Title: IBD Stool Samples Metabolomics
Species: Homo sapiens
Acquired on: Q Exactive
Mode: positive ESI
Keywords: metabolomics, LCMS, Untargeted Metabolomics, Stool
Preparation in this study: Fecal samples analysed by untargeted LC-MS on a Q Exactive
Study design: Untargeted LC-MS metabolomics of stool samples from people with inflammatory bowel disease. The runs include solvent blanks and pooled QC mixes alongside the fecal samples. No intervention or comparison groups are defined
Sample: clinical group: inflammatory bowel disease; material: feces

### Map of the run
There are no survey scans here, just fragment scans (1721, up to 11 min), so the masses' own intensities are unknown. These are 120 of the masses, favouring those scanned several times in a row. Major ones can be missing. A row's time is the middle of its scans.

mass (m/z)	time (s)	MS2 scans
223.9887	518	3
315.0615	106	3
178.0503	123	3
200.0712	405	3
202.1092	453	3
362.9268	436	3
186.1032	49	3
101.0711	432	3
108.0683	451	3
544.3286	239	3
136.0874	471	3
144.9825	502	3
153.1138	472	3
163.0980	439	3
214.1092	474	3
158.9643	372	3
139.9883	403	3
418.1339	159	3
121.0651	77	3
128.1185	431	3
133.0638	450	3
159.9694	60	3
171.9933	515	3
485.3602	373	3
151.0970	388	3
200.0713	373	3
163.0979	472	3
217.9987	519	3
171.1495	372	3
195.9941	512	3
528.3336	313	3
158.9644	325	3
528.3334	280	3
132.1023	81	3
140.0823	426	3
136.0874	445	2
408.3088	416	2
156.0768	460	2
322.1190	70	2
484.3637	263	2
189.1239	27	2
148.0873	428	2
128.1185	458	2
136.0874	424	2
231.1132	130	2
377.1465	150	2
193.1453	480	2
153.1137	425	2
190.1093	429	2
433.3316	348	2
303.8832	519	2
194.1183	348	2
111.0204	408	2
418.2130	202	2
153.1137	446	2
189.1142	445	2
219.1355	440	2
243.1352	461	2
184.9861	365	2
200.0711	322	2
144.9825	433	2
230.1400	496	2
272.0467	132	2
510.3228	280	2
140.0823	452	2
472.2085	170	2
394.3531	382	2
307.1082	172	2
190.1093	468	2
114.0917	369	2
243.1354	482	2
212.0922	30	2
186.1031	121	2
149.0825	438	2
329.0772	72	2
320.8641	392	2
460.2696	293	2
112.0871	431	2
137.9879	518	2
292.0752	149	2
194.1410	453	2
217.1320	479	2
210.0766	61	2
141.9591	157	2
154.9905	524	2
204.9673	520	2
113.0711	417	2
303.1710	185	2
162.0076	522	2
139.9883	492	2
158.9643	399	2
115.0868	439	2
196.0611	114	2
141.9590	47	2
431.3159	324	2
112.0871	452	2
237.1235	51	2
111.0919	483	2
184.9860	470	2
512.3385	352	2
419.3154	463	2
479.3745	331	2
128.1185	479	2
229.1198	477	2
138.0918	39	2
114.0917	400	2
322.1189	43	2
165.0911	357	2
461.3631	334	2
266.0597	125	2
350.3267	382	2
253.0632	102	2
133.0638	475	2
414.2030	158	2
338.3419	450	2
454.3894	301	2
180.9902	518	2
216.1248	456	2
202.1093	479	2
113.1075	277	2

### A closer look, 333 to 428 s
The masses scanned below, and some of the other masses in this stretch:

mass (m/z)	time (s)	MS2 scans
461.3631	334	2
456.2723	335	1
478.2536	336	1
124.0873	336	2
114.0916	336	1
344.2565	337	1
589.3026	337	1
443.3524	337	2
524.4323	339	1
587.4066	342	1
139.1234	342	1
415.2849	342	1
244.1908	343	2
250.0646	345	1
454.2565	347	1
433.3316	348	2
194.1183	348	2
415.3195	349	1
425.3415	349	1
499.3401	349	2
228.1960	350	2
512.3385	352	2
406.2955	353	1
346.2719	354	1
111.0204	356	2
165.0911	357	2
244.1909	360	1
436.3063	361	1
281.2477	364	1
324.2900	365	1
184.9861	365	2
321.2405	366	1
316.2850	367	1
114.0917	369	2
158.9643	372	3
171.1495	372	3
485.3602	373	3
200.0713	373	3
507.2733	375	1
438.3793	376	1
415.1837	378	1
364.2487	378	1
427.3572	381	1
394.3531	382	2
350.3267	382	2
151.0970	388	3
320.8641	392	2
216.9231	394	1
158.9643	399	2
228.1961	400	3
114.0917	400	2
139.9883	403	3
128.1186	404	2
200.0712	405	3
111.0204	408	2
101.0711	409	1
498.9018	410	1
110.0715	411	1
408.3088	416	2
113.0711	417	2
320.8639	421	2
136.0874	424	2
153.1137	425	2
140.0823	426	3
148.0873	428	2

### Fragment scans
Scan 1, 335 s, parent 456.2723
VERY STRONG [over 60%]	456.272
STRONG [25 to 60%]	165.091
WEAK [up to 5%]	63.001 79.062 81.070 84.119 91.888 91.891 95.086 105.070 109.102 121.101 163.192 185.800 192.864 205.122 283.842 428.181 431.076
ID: Likely formula C25H39NO5 ([M+Na]+, ion C25H39NNaO5+). This ion alone may not settle the call. Estimated probability 0.87.
Assigned peaks: 456.272: C25H39NNaO5+ precursor | 205.122: C13H17O2+ | 165.091: C10H13O2+ | 121.101: C9H13+ | 109.102: C8H13+ | 105.070: C8H9+ | 95.086: C7H11+ | 81.070: C6H9+

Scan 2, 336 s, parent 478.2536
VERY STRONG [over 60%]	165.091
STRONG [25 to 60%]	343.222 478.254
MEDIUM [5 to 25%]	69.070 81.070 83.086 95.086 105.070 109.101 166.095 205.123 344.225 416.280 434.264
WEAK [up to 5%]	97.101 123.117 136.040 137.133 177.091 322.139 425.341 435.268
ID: Elutes with scan 1, and together they fit one molecule, C25H39NO5, as [M+Na]+ there and [M+2Na-H]+ here. Without that clue: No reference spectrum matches. No confident formula. Losses from the precursor: CO2 to 434.264. Small ions: 165.091 C10H13O2+, 109.101 C8H13+, 105.070 C8H9+, 95.086 C7H11+, 83.086 C6H11+, 81.070 C6H9+, 69.070 C5H9+.

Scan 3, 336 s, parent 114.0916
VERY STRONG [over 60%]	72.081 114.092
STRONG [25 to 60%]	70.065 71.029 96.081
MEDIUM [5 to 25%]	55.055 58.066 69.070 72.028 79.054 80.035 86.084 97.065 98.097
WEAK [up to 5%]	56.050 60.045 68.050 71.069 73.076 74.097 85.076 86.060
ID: Likely formula C6H11NO ([M+H]+, ion C6H12NO+). Estimated probability 0.86.
Chance of each structure for C6H11NO [M+H]+: 3-iminohexan-2-one, CCCC(=N)C(C)=O: 0.08 | 2-Acetylpyrrolidine, CC(=O)C1CCCN1: 0.05 | 5-iminohexan-2-one, CC(=N)CCC(C)=O: 0.03 | other: 0.84
Assigned peaks: 114.092: C6H12NO+ precursor | 97.065: C6H9O+ (NH3 lost) | 96.081: C6H10N+ (H2O lost) | 86.060: C4H8NO+ (C2H4 lost) | 79.054: C6H7+ (H2O + NH3 lost) | 72.081: C4H10N+ (C2H2O lost) | 70.065: C4H8N+ (C2H4O lost) | 69.070: C5H9+ (CH3NO lost) | 68.050: C4H6N+ (C2H6O lost) | 58.066: C3H8N+ (C3H4O lost) | 56.050: C3H6N+ (C3H6O lost) | 55.055: C4H7+ (C2H5NO lost)

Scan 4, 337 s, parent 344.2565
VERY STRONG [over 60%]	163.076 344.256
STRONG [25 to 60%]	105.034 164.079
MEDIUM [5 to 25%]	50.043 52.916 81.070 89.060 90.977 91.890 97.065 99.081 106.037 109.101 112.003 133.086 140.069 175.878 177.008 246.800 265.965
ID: A weak lead: NAE 18:3, C20H35NO2, [M+Na]+. This ion alone may not settle the call. Estimated probability 0.70.
Assigned peaks: 344.256: C20H35NNaO2+ precursor | 163.076: C10H11O2+ | 140.069: C5H11NNaO2+ | 109.101: C8H13+ | 105.034: C7H5O+ | 99.081: C6H11O+ | 97.065: C6H9O+ | 81.070: C6H9+

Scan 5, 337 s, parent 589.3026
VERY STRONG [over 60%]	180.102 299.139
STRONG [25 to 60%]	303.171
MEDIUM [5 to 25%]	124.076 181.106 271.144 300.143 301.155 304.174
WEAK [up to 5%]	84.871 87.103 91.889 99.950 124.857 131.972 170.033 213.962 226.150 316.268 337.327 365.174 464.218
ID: Tentatively C=CC1=C(C)C(Cc2[nH]c(Cc3[nH]c(C=C4NC(=O)C(C)=C4CC)c(C)c3CCC(=O)O)c(CCC(=O)O)c2C)NC1=O or a related isomer (C33H40N4O6, [M+H]+). Estimated probability 0.51. Likely class: Tetrapyrroles and derivatives.
Assigned peaks: 303.171: C17H23N2O3+ | 301.155: C17H21N2O3+ | 299.139: C17H19N2O3+ | 271.144: C16H19N2O2+ | 180.102: C10H14NO2+ | 124.076: C7H10NO+

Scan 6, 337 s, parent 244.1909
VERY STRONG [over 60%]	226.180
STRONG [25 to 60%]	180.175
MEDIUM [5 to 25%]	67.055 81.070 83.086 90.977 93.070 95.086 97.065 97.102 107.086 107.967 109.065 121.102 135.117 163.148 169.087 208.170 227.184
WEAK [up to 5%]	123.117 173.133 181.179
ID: Likely formula C13H25NO3 ([M+H]+, ion C13H26NO3+). Estimated probability 0.95. Likely class: Fatty Acyls.
Chance of each structure for C13H25NO3 [M+H]+: 13-amino-13-oxotridecanoic acid, NC(=O)CCCCCCCCCCCC(=O)O (in silico): 0.13 | N-Undecanoylglycine, CCCCCCCCCCC(=O)NCC(=O)O: 0.05 | other: 0.82
Assigned peaks: 226.180: C13H24NO2+ (H2O lost) | 208.170: C13H22NO+ (2 H2O lost) | 180.175: C12H22N+ (CH2O2 + H2O lost) | 173.133: C13H17+ | 163.148: C12H19+ | 135.117: C10H15+ | 123.117: C9H15+ (C4H11NO3 lost) | 121.102: C9H13+ | 109.065: C7H9O+ | 107.086: C8H11+ | 97.102: C7H13+ (C6H13NO3 lost) | 97.065: C6H9O+ (C7H17NO2 lost) | 95.086: C7H11+ (C6H15NO3 lost) | 93.070: C7H9+ | 83.086: C6H11+ (C7H15NO3 lost) | 81.070: C6H9+ (C7H17NO3 lost) | 67.055: C5H7+ (C8H19NO3 lost)

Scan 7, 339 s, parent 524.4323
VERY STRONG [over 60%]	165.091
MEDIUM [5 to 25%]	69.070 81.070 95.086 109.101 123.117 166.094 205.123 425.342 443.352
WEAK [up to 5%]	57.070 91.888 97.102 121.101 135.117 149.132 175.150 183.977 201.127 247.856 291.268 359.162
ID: Likely formula C31H54O5 ([M+NH4]+, ion C31H58NO5+). This scan alone may not settle the call. Estimated probability 0.72.
Assigned peaks: 443.352: C29H47O3+ | 425.342: C29H45O2+ | 205.123: C13H17O2+ | 165.091: C10H13O2+ | 135.117: C10H15+ | 123.117: C9H15+ | 109.101: C8H13+ | 95.086: C7H11+ | 81.070: C6H9+ | 69.070: C5H9+

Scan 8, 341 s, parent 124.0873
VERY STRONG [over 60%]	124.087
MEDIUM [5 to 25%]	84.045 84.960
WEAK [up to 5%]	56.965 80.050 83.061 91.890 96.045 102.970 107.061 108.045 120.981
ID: Best ion formula, uncertain: C6H10N3+. This spectrum alone may not be enough to confirm it.

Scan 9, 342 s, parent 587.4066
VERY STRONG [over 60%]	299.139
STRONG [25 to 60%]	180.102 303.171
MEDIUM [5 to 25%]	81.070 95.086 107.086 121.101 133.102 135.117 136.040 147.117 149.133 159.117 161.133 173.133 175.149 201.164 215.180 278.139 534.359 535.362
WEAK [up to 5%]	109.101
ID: Best ion formula, uncertain: C34H55N2O6+. Estimated probability 0.88.
Assigned peaks: 534.359: C34H48NO4+ (2 H2O + NH3 lost) | 303.171: C17H23N2O3+ | 299.139: C17H19N2O3+ | 278.139: C15H20NO4+ | 215.180: C16H23+ | 201.164: C15H21+ | 180.102: C10H14NO2+ | 175.149: C13H19+ | 173.133: C13H17+ | 161.133: C12H17+ | 159.117: C12H15+ | 149.133: C11H17+ | 147.117: C11H15+ | 136.040: C7H6NO2+ | 135.117: C10H15+ | 133.102: C10H13+ | 121.101: C9H13+ | 109.101: C8H13+ | 107.086: C8H11+ | 95.086: C7H11+ | 81.070: C6H9+

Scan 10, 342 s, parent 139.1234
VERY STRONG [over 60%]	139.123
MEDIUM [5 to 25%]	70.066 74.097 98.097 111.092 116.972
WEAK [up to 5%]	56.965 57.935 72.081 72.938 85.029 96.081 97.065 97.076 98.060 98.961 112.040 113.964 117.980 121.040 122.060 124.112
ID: Best ion formula, uncertain: C8H15N2+. This scan alone may not settle the call. Estimated probability 0.72.
Assigned peaks: 139.123: C8H15N2+ precursor | 111.092: C6H11N2+ (C2H4 lost) | 98.097: C6H12N+ (C2H3N lost) | 97.076: C5H9N2+ (C3H6 lost) | 96.081: C6H10N+ (C2H5N lost) | 74.097: C4H12N+ (C4H3N lost) | 72.081: C4H10N+ (C4H5N lost) | 70.066: C4H8N+ (C4H7N lost)

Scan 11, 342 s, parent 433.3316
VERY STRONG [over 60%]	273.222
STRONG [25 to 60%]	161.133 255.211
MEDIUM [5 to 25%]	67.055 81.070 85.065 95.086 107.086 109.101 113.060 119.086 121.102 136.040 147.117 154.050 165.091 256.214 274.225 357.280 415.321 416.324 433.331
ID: Ion formula C27H45O4+; adduct and structure open. Estimated probability 1.00.
Assigned peaks: 433.331: C27H45O4+ precursor | 415.321: C27H43O3+ (H2O lost) | 357.280: C24H37O2+ (C3H8O2 lost) | 273.222: C19H29O+ (C8H16O3 lost) | 255.211: C19H27+ (C8H18O4 lost) | 165.091: C10H13O2+ | 161.133: C12H17+ | 147.117: C11H15+ | 121.102: C9H13+ | 119.086: C9H11+ | 113.060: C6H9O2+ | 109.101: C8H13+ | 107.086: C8H11+ | 95.086: C7H11+ | 85.065: C5H9O+ | 81.070: C6H9+ | 67.055: C5H7+

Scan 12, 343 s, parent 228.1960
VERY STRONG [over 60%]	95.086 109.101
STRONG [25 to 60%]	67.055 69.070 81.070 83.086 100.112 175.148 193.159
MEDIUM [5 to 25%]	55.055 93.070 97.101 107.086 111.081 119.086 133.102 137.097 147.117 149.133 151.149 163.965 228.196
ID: Ion formula C13H26NO2+; adduct and structure open. Estimated probability 1.00.
Assigned peaks: 228.196: C13H26NO2+ precursor | 193.159: C13H21O+ (H2O + NH3 lost) | 175.148: C13H19+ (2 H2O + NH3 lost) | 151.149: C11H19+ (C2H7NO2 lost) | 149.133: C11H17+ | 147.117: C11H15+ | 133.102: C10H13+ | 119.086: C9H11+ | 111.081: C7H11O+ (C6H15NO lost) | 109.101: C8H13+ (C5H13NO2 lost) | 107.086: C8H11+ | 100.112: C6H14N+ (C7H12O2 lost) | 97.101: C7H13+ (C6H13NO2 lost) | 95.086: C7H11+ (C6H15NO2 lost) | 93.070: C7H9+ | 83.086: C6H11+ (C7H15NO2 lost) | 81.070: C6H9+ (C7H17NO2 lost) | 69.070: C5H9+ (C8H17NO2 lost) | 67.055: C5H7+ (C8H19NO2 lost) | 55.055: C4H7+ (C9H19NO2 lost)

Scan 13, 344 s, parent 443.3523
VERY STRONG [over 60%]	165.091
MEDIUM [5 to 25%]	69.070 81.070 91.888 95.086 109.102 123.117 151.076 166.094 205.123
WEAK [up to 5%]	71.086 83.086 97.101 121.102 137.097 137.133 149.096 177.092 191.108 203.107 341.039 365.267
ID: Ion formula C29H47O3+; adduct and structure open. Estimated probability 1.00. Likely class: Prenol lipids.
Chance of each structure: 13'-carboxy-alpha-tocopherol, Cc1c(C)c2c(c(C)c1O)CCC(C)(CCCC(C)CCCC(C)CCCC(C)C(=O)O)O2 as [M+H-H2O]+: 0.14 | CC(C)=CCCC(C)=CCCC(C)=CCCC(C)(O)CCc1c(C)c(O)c(C)c(C)c1O as [M+H]+: 0.13 | other: 0.73
Assigned peaks: 205.123: C13H17O2+ | 191.108: C12H15O2+ | 177.092: C11H13O2+ | 165.091: C10H13O2+ | 151.076: C9H11O2+ | 123.117: C9H15+ | 109.102: C8H13+ | 95.086: C7H11+ | 83.086: C6H11+ | 81.070: C6H9+ | 69.070: C5H9+

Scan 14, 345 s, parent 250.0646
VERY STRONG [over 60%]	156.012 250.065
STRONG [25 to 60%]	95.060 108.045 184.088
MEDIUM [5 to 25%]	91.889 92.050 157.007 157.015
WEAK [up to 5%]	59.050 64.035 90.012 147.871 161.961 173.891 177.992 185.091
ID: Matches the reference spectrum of Sulfapyridine. Formula C11H11N3O2S, ion [M+H]+, structure Nc1ccc(S(=O)(=O)Nc2ccccn2)cc1. Belongs to Benzenoids / Benzene and substituted derivatives.
Assigned peaks: 250.065: C11H12N3O2S+ precursor | 184.088: C11H10N3+ (H2O2S lost) | 157.007: C5H5N2O2S+ (piece *S(=O)(=O)Nc1ccccn1) | 156.012: C6H6NO2S+ (piece *S(=O)(=O)c1ccc(N)cc1) | 108.045: C6H6NO+ (C5H6N2OS lost) | 95.060: C5H7N2+ (piece *Nc1ccccn1) | 92.050: C6H6N+ (piece *c1ccc(N)cc1)

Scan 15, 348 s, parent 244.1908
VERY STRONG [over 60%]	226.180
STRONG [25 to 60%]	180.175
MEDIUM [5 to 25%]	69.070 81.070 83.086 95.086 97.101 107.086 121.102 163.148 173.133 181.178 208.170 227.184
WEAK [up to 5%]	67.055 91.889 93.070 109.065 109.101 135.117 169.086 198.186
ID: Likely formula C13H25NO3 ([M+H]+, ion C13H26NO3+). Estimated probability 0.96. Likely class: Fatty Acyls.
Chance of each structure for C13H25NO3 [M+H]+: 13-amino-13-oxotridecanoic acid, NC(=O)CCCCCCCCCCCC(=O)O (in silico): 0.21 | other: 0.79
Assigned peaks: 226.180: C13H24NO2+ (H2O lost) | 208.170: C13H22NO+ (2 H2O lost) | 198.186: C12H24NO+ (CH2O2 lost) | 180.175: C12H22N+ (CH2O2 + H2O lost) | 173.133: C13H17+ | 163.148: C12H19+ | 121.102: C9H13+ | 109.101: C8H13+ (C5H13NO3 lost) | 109.065: C7H9O+ | 107.086: C8H11+ | 97.101: C7H13+ (C6H13NO3 lost) | 95.086: C7H11+ (C6H15NO3 lost) | 83.086: C6H11+ (C7H15NO3 lost) | 81.070: C6H9+ (C7H17NO3 lost) | 69.070: C5H9+ (C8H17NO3 lost)

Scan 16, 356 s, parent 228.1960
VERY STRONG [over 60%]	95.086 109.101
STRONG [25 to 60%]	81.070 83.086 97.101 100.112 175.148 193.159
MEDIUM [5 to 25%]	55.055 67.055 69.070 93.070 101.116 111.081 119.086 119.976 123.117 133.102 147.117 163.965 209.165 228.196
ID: Ion formula C13H26NO2+; adduct and structure open. Estimated probability 1.00.
Assigned peaks: 228.196: C13H26NO2+ precursor | 193.159: C13H21O+ (H2O + NH3 lost) | 175.148: C13H19+ (2 H2O + NH3 lost) | 147.117: C11H15+ | 133.102: C10H13+ | 123.117: C9H15+ (C4H11NO2 lost) | 119.086: C9H11+ | 111.081: C7H11O+ (C6H15NO lost) | 109.101: C8H13+ (C5H13NO2 lost) | 100.112: C6H14N+ (C7H12O2 lost) | 97.101: C7H13+ (C6H13NO2 lost) | 95.086: C7H11+ (C6H15NO2 lost) | 93.070: C7H9+ | 83.086: C6H11+ (C7H15NO2 lost) | 81.070: C6H9+ (C7H17NO2 lost) | 69.070: C5H9+ (C8H17NO2 lost) | 67.055: C5H7+ (C8H19NO2 lost) | 55.055: C4H7+ (C9H19NO2 lost)

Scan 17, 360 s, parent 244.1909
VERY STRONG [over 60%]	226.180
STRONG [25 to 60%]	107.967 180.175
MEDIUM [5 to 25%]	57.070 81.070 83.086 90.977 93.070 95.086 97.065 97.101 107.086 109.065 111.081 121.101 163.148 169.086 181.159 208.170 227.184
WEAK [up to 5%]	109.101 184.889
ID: Likely formula C13H25NO3 ([M+H]+, ion C13H26NO3+). Estimated probability 0.95. Likely class: Fatty Acyls.
Chance of each structure for C13H25NO3 [M+H]+: 13-amino-13-oxotridecanoic acid, NC(=O)CCCCCCCCCCCC(=O)O (in silico): 0.13 | N-Undecanoylglycine, CCCCCCCCCCC(=O)NCC(=O)O: 0.05 | other: 0.82
Assigned peaks: 226.180: C13H24NO2+ (H2O lost) | 208.170: C13H22NO+ (2 H2O lost) | 181.159: C12H21O+ (CH5NO2 lost) | 180.175: C12H22N+ (CH2O2 + H2O lost) | 163.148: C12H19+ | 121.101: C9H13+ | 111.081: C7H11O+ (C6H15NO2 lost) | 109.101: C8H13+ (C5H13NO3 lost) | 109.065: C7H9O+ | 107.086: C8H11+ | 97.101: C7H13+ (C6H13NO3 lost) | 97.065: C6H9O+ (C7H17NO2 lost) | 95.086: C7H11+ (C6H15NO3 lost) | 93.070: C7H9+ | 83.086: C6H11+ (C7H15NO3 lost) | 81.070: C6H9+ (C7H17NO3 lost) | 57.070: C4H9+ (C9H17NO3 lost)

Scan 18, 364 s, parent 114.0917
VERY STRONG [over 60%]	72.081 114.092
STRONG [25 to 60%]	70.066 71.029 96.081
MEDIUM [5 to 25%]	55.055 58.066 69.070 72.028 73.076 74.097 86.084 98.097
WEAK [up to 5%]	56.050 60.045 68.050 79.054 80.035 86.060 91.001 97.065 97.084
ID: Ion formula C6H12NO+; adduct and structure open. Estimated probability 1.00.
Assigned peaks: 114.092: C6H12NO+ precursor | 97.065: C6H9O+ (NH3 lost) | 96.081: C6H10N+ (H2O lost) | 86.060: C4H8NO+ (C2H4 lost) | 79.054: C6H7+ (H2O + NH3 lost) | 72.081: C4H10N+ (C2H2O lost) | 70.066: C4H8N+ (C2H4O lost) | 69.070: C5H9+ (CH3NO lost) | 68.050: C4H6N+ (C2H6O lost) | 60.045: C2H6NO+ (C4H6 lost) | 58.066: C3H8N+ (C3H4O lost) | 56.050: C3H6N+ (C3H6O lost) | 55.055: C4H7+ (C2H5NO lost)

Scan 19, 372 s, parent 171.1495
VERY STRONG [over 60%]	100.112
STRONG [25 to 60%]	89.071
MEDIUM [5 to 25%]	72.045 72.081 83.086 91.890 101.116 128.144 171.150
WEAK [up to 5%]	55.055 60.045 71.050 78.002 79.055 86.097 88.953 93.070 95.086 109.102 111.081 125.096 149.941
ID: Likely formula C9H18N2O ([M+H]+, ion C9H19N2O+). Estimated probability 0.93.
Chance of each structure for C9H18N2O [M+H]+: 3-amino-N-cyclohexylpropanamide, NCCC(=O)NC1CCCCC1: 0.04 | 1-Cyclohexyl-3-ethylurea, CCNC(=O)NC1CCCCC1: 0.04 | 2-amino-N-cyclohexylpropanamide, CC(N)C(=O)NC1CCCCC1: 0.03 | other: 0.89
Assigned peaks: 171.150: C9H19N2O+ precursor | 128.144: C8H18N+ (HNCO lost) | 109.102: C8H13+ (CH6N2O lost) | 100.112: C6H14N+ (C3H5NO lost) | 95.086: C7H11+ (C2H8N2O lost) | 89.071: C3H9N2O+ (C6H10 lost) | 83.086: C6H11+ (C3H8N2O lost) | 72.081: C4H10N+ (C5H9NO lost) | 72.045: C3H6NO+ (C6H13N lost)

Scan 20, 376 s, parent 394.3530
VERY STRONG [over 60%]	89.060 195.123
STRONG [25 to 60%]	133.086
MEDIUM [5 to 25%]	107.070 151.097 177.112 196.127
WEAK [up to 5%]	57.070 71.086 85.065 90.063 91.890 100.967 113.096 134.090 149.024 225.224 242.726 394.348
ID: Likely formula C21H44O5 ([M+NH4]+, ion C21H48NO5+). Estimated probability 0.98. Likely class: Organooxygen compounds.
Chance of each structure for C21H44O5 [M+NH4]+: 2-[2-[2-(2-tridecoxyethoxy)ethoxy]ethoxy]ethanol, CCCCCCCCCCCCCOCCOCCOCCOCCO: 0.13 | 2-[2-[2-(2-tridecan-7-yloxyethoxy)ethoxy]ethoxy]ethanol, CCCCCCC(CCCCCC)OCCOCCOCCOCCO: 0.06 | CCCCCCCCCCCC(C)OCCOCCOCCOCCO (in silico): 0.04 | other: 0.77
Assigned peaks: 195.123: C8H19O5+ (C13H29N lost) | 151.097: C6H15O4+ | 107.070: C4H11O3+

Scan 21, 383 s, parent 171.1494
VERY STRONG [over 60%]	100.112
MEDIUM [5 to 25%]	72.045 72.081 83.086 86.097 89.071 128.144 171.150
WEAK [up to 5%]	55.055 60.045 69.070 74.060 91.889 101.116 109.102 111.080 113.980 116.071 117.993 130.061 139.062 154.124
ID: Likely formula C9H18N2O ([M+H]+, ion C9H19N2O+). Estimated probability 0.93.
Chance of each structure for C9H18N2O [M+H]+: 3-amino-N-cyclohexylpropanamide, NCCC(=O)NC1CCCCC1: 0.04 | 1-Cyclohexyl-3-ethylurea, CCNC(=O)NC1CCCCC1: 0.04 | 2-amino-N-cyclohexylpropanamide, CC(N)C(=O)NC1CCCCC1: 0.03 | other: 0.89
Assigned peaks: 171.150: C9H19N2O+ precursor | 128.144: C8H18N+ (HNCO lost) | 100.112: C6H14N+ (C3H5NO lost) | 89.071: C3H9N2O+ (C6H10 lost) | 86.097: C5H12N+ (C4H7NO lost) | 83.086: C6H11+ (C3H8N2O lost) | 72.081: C4H10N+ (C5H9NO lost) | 72.045: C3H6NO+ (C6H13N lost)

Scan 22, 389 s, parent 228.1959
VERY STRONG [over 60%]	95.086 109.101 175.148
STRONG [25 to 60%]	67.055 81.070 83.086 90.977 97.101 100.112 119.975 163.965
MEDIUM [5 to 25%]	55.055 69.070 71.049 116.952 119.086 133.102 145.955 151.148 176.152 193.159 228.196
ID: Ion formula C13H26NO2+; adduct and structure open. Estimated probability 1.00.
Assigned peaks: 228.196: C13H26NO2+ precursor | 193.159: C13H21O+ (H2O + NH3 lost) | 175.148: C13H19+ (2 H2O + NH3 lost) | 151.148: C11H19+ (C2H7NO2 lost) | 133.102: C10H13+ | 119.086: C9H11+ | 109.101: C8H13+ (C5H13NO2 lost) | 100.112: C6H14N+ (C7H12O2 lost) | 97.101: C7H13+ (C6H13NO2 lost) | 95.086: C7H11+ (C6H15NO2 lost) | 83.086: C6H11+ (C7H15NO2 lost) | 81.070: C6H9+ (C7H17NO2 lost) | 71.049: C4H7O+ (C9H19NO lost) | 69.070: C5H9+ (C8H17NO2 lost) | 67.055: C5H7+ (C8H19NO2 lost) | 55.055: C4H7+ (C9H19NO2 lost)

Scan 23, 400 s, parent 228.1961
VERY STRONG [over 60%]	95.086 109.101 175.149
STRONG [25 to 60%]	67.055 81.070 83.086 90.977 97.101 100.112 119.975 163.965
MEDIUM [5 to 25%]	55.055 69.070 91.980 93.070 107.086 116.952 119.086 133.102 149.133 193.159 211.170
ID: Ion formula C13H26NO2+; adduct and structure open. Estimated probability 0.99.
Assigned peaks: 211.170: C13H23O2+ (NH3 lost) | 193.159: C13H21O+ (H2O + NH3 lost) | 175.149: C13H19+ (2 H2O + NH3 lost) | 149.133: C11H17+ | 133.102: C10H13+ | 119.086: C9H11+ | 109.101: C8H13+ (C5H13NO2 lost) | 107.086: C8H11+ | 100.112: C6H14N+ (C7H12O2 lost) | 97.101: C7H13+ (C6H13NO2 lost) | 95.086: C7H11+ (C6H15NO2 lost) | 93.070: C7H9+ | 83.086: C6H11+ (C7H15NO2 lost) | 81.070: C6H9+ (C7H17NO2 lost) | 69.070: C5H9+ (C8H17NO2 lost) | 67.055: C5H7+ (C8H19NO2 lost) | 55.055: C4H7+ (C9H19NO2 lost)

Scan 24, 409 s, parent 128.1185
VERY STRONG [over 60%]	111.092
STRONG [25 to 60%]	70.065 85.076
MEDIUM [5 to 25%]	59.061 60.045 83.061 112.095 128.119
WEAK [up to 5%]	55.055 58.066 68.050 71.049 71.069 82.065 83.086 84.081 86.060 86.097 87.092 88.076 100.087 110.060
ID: Ion formula C6H14N3+; adduct and structure open. Estimated probability 1.00.
Chance of each structure for C6H13N3 [M+H]+: 2-(2-methyl-4,5-dihydroimidazol-1-yl)ethanamine, CC1=NCCN1CCN: 0.10 | other: 0.90
Assigned peaks: 128.119: C6H14N3+ precursor | 111.092: C6H11N2+ (NH3 lost) | 85.076: C4H9N2+ (C2H5N lost) | 83.061: C4H7N2+ (C2H7N lost) | 70.065: C4H8N+ (C2H6N2 lost) | 59.061: C2H7N2+ (C4H7N lost)

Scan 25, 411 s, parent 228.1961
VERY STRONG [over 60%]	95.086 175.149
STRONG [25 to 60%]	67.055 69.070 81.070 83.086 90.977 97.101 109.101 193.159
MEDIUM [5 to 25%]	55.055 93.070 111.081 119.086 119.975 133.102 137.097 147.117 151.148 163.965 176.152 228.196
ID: Ion formula C13H26NO2+; adduct and structure open. Estimated probability 1.00. Likely class: Fatty Acyls.
Assigned peaks: 228.196: C13H26NO2+ precursor | 193.159: C13H21O+ (H2O + NH3 lost) | 175.149: C13H19+ (2 H2O + NH3 lost) | 151.148: C11H19+ (C2H7NO2 lost) | 147.117: C11H15+ | 133.102: C10H13+ | 119.086: C9H11+ | 111.081: C7H11O+ (C6H15NO lost) | 109.101: C8H13+ (C5H13NO2 lost) | 97.101: C7H13+ (C6H13NO2 lost) | 95.086: C7H11+ (C6H15NO2 lost) | 93.070: C7H9+ | 83.086: C6H11+ (C7H15NO2 lost) | 81.070: C6H9+ (C7H17NO2 lost) | 69.070: C5H9+ (C8H17NO2 lost) | 67.055: C5H7+ (C8H19NO2 lost) | 55.055: C4H7+ (C9H19NO2 lost)

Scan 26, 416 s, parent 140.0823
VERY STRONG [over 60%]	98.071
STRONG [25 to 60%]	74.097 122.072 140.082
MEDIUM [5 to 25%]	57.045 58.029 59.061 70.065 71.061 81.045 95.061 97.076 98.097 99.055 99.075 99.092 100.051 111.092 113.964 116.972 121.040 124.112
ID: Likely formula C6H9N3O ([M+H]+, ion C6H10N3O+). Estimated probability 0.91.
Assigned peaks: 140.082: C6H10N3O+ precursor | 122.072: C6H8N3+ (H2O lost) | 100.051: C3H6N3O+ (C3H4 lost) | 99.055: C4H7N2O+ (C2H3N lost) | 98.071: C4H8N3+ (C2H2O lost) | 97.076: C5H9N2+ (HNCO lost) | 95.061: C5H7N2+ (CH3NO lost) | 81.045: C4H5N2+ (C2H5NO lost) | 71.061: C3H7N2+ (C3H3NO lost) | 70.065: C4H8N+ (C2H2N2O lost) | 59.061: C2H7N2+ (C4H3NO lost) | 58.029: C2H4NO+ (C4H6N2 lost) | 57.045: C2H5N2+ (C4H5NO lost)

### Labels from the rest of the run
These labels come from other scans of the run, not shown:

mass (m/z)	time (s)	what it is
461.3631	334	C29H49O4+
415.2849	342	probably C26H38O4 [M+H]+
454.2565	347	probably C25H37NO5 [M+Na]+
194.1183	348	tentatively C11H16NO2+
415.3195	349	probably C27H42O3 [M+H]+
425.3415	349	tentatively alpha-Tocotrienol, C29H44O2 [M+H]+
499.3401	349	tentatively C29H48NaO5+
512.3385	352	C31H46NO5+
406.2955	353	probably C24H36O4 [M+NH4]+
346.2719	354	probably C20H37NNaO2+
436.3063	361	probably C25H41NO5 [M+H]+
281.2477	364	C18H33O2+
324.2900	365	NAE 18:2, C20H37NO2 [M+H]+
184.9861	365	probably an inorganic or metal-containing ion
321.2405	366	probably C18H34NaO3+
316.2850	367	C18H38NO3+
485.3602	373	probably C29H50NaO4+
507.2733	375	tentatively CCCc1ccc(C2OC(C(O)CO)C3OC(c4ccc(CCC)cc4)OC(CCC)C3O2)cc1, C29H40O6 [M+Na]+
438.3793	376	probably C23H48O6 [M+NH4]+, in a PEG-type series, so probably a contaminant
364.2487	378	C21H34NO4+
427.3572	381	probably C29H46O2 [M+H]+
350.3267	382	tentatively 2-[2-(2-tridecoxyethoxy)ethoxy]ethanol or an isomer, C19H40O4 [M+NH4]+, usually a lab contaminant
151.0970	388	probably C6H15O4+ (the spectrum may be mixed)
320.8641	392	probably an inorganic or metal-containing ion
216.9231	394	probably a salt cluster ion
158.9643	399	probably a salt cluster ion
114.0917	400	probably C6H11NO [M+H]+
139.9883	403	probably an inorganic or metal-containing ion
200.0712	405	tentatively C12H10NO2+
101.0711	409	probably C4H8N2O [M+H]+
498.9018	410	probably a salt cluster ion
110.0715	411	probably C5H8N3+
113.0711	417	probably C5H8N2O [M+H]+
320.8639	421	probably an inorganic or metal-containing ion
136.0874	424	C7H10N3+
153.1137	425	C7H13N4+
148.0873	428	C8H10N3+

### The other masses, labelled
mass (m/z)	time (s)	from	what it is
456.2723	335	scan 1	probably C25H39NO5 [M+Na]+
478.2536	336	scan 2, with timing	probably [M+2Na-H]+ of the molecule that gives 456.2723 (C25H39NO5)
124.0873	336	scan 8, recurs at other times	tentatively C6H10N3+ (perhaps background, or a peak's tail)
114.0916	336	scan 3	probably C6H11NO [M+H]+
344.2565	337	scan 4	tentatively NAE 18:3, C20H35NO2 [M+Na]+
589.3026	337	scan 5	tentatively C=CC1=C(C)C(Cc2[nH]c(Cc3[nH]c(C=C4NC(=O)C(C)=C4CC)c(C)c3CCC(=O)O)c(CCC(=O)O)c2C)NC1=O or an isomer, C33H40N4O6 [M+H]+
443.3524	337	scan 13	C29H47O3+
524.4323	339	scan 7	probably C31H54O5 [M+NH4]+
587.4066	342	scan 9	tentatively C34H55N2O6+
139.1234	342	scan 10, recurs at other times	tentatively C8H15N2+ (perhaps background, or a peak's tail)
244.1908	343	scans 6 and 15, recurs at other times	probably C13H25NO3 [M+H]+ (perhaps background, or a peak's tail)
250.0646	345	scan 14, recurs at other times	putatively Sulfapyridine, C11H11N3O2S [M+H]+, often an added standard (perhaps background, or a peak's tail)
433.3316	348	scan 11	C27H45O4+
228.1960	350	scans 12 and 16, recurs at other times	C13H26NO2+ (perhaps background, or a peak's tail)
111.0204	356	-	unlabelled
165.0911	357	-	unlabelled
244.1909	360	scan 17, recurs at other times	probably C13H25NO3 [M+H]+ (perhaps background, or a peak's tail)
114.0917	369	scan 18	C6H12NO+
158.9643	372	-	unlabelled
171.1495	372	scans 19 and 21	probably C9H18N2O [M+H]+
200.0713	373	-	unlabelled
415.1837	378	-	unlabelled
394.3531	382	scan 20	probably C21H44O5 [M+NH4]+, in a PEG-type series, so probably a contaminant
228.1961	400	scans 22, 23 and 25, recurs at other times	C13H26NO2+ (perhaps background, or a peak's tail)
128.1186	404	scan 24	C6H14N3+
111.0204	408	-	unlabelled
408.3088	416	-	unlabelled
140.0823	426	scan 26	probably C6H9N3O [M+H]+

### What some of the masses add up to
- At 335 s, 2 masses probably come from one molecule, C25H39NO5: 456.2723 [M+Na]+ and 478.2536 [M+2Na-H]+.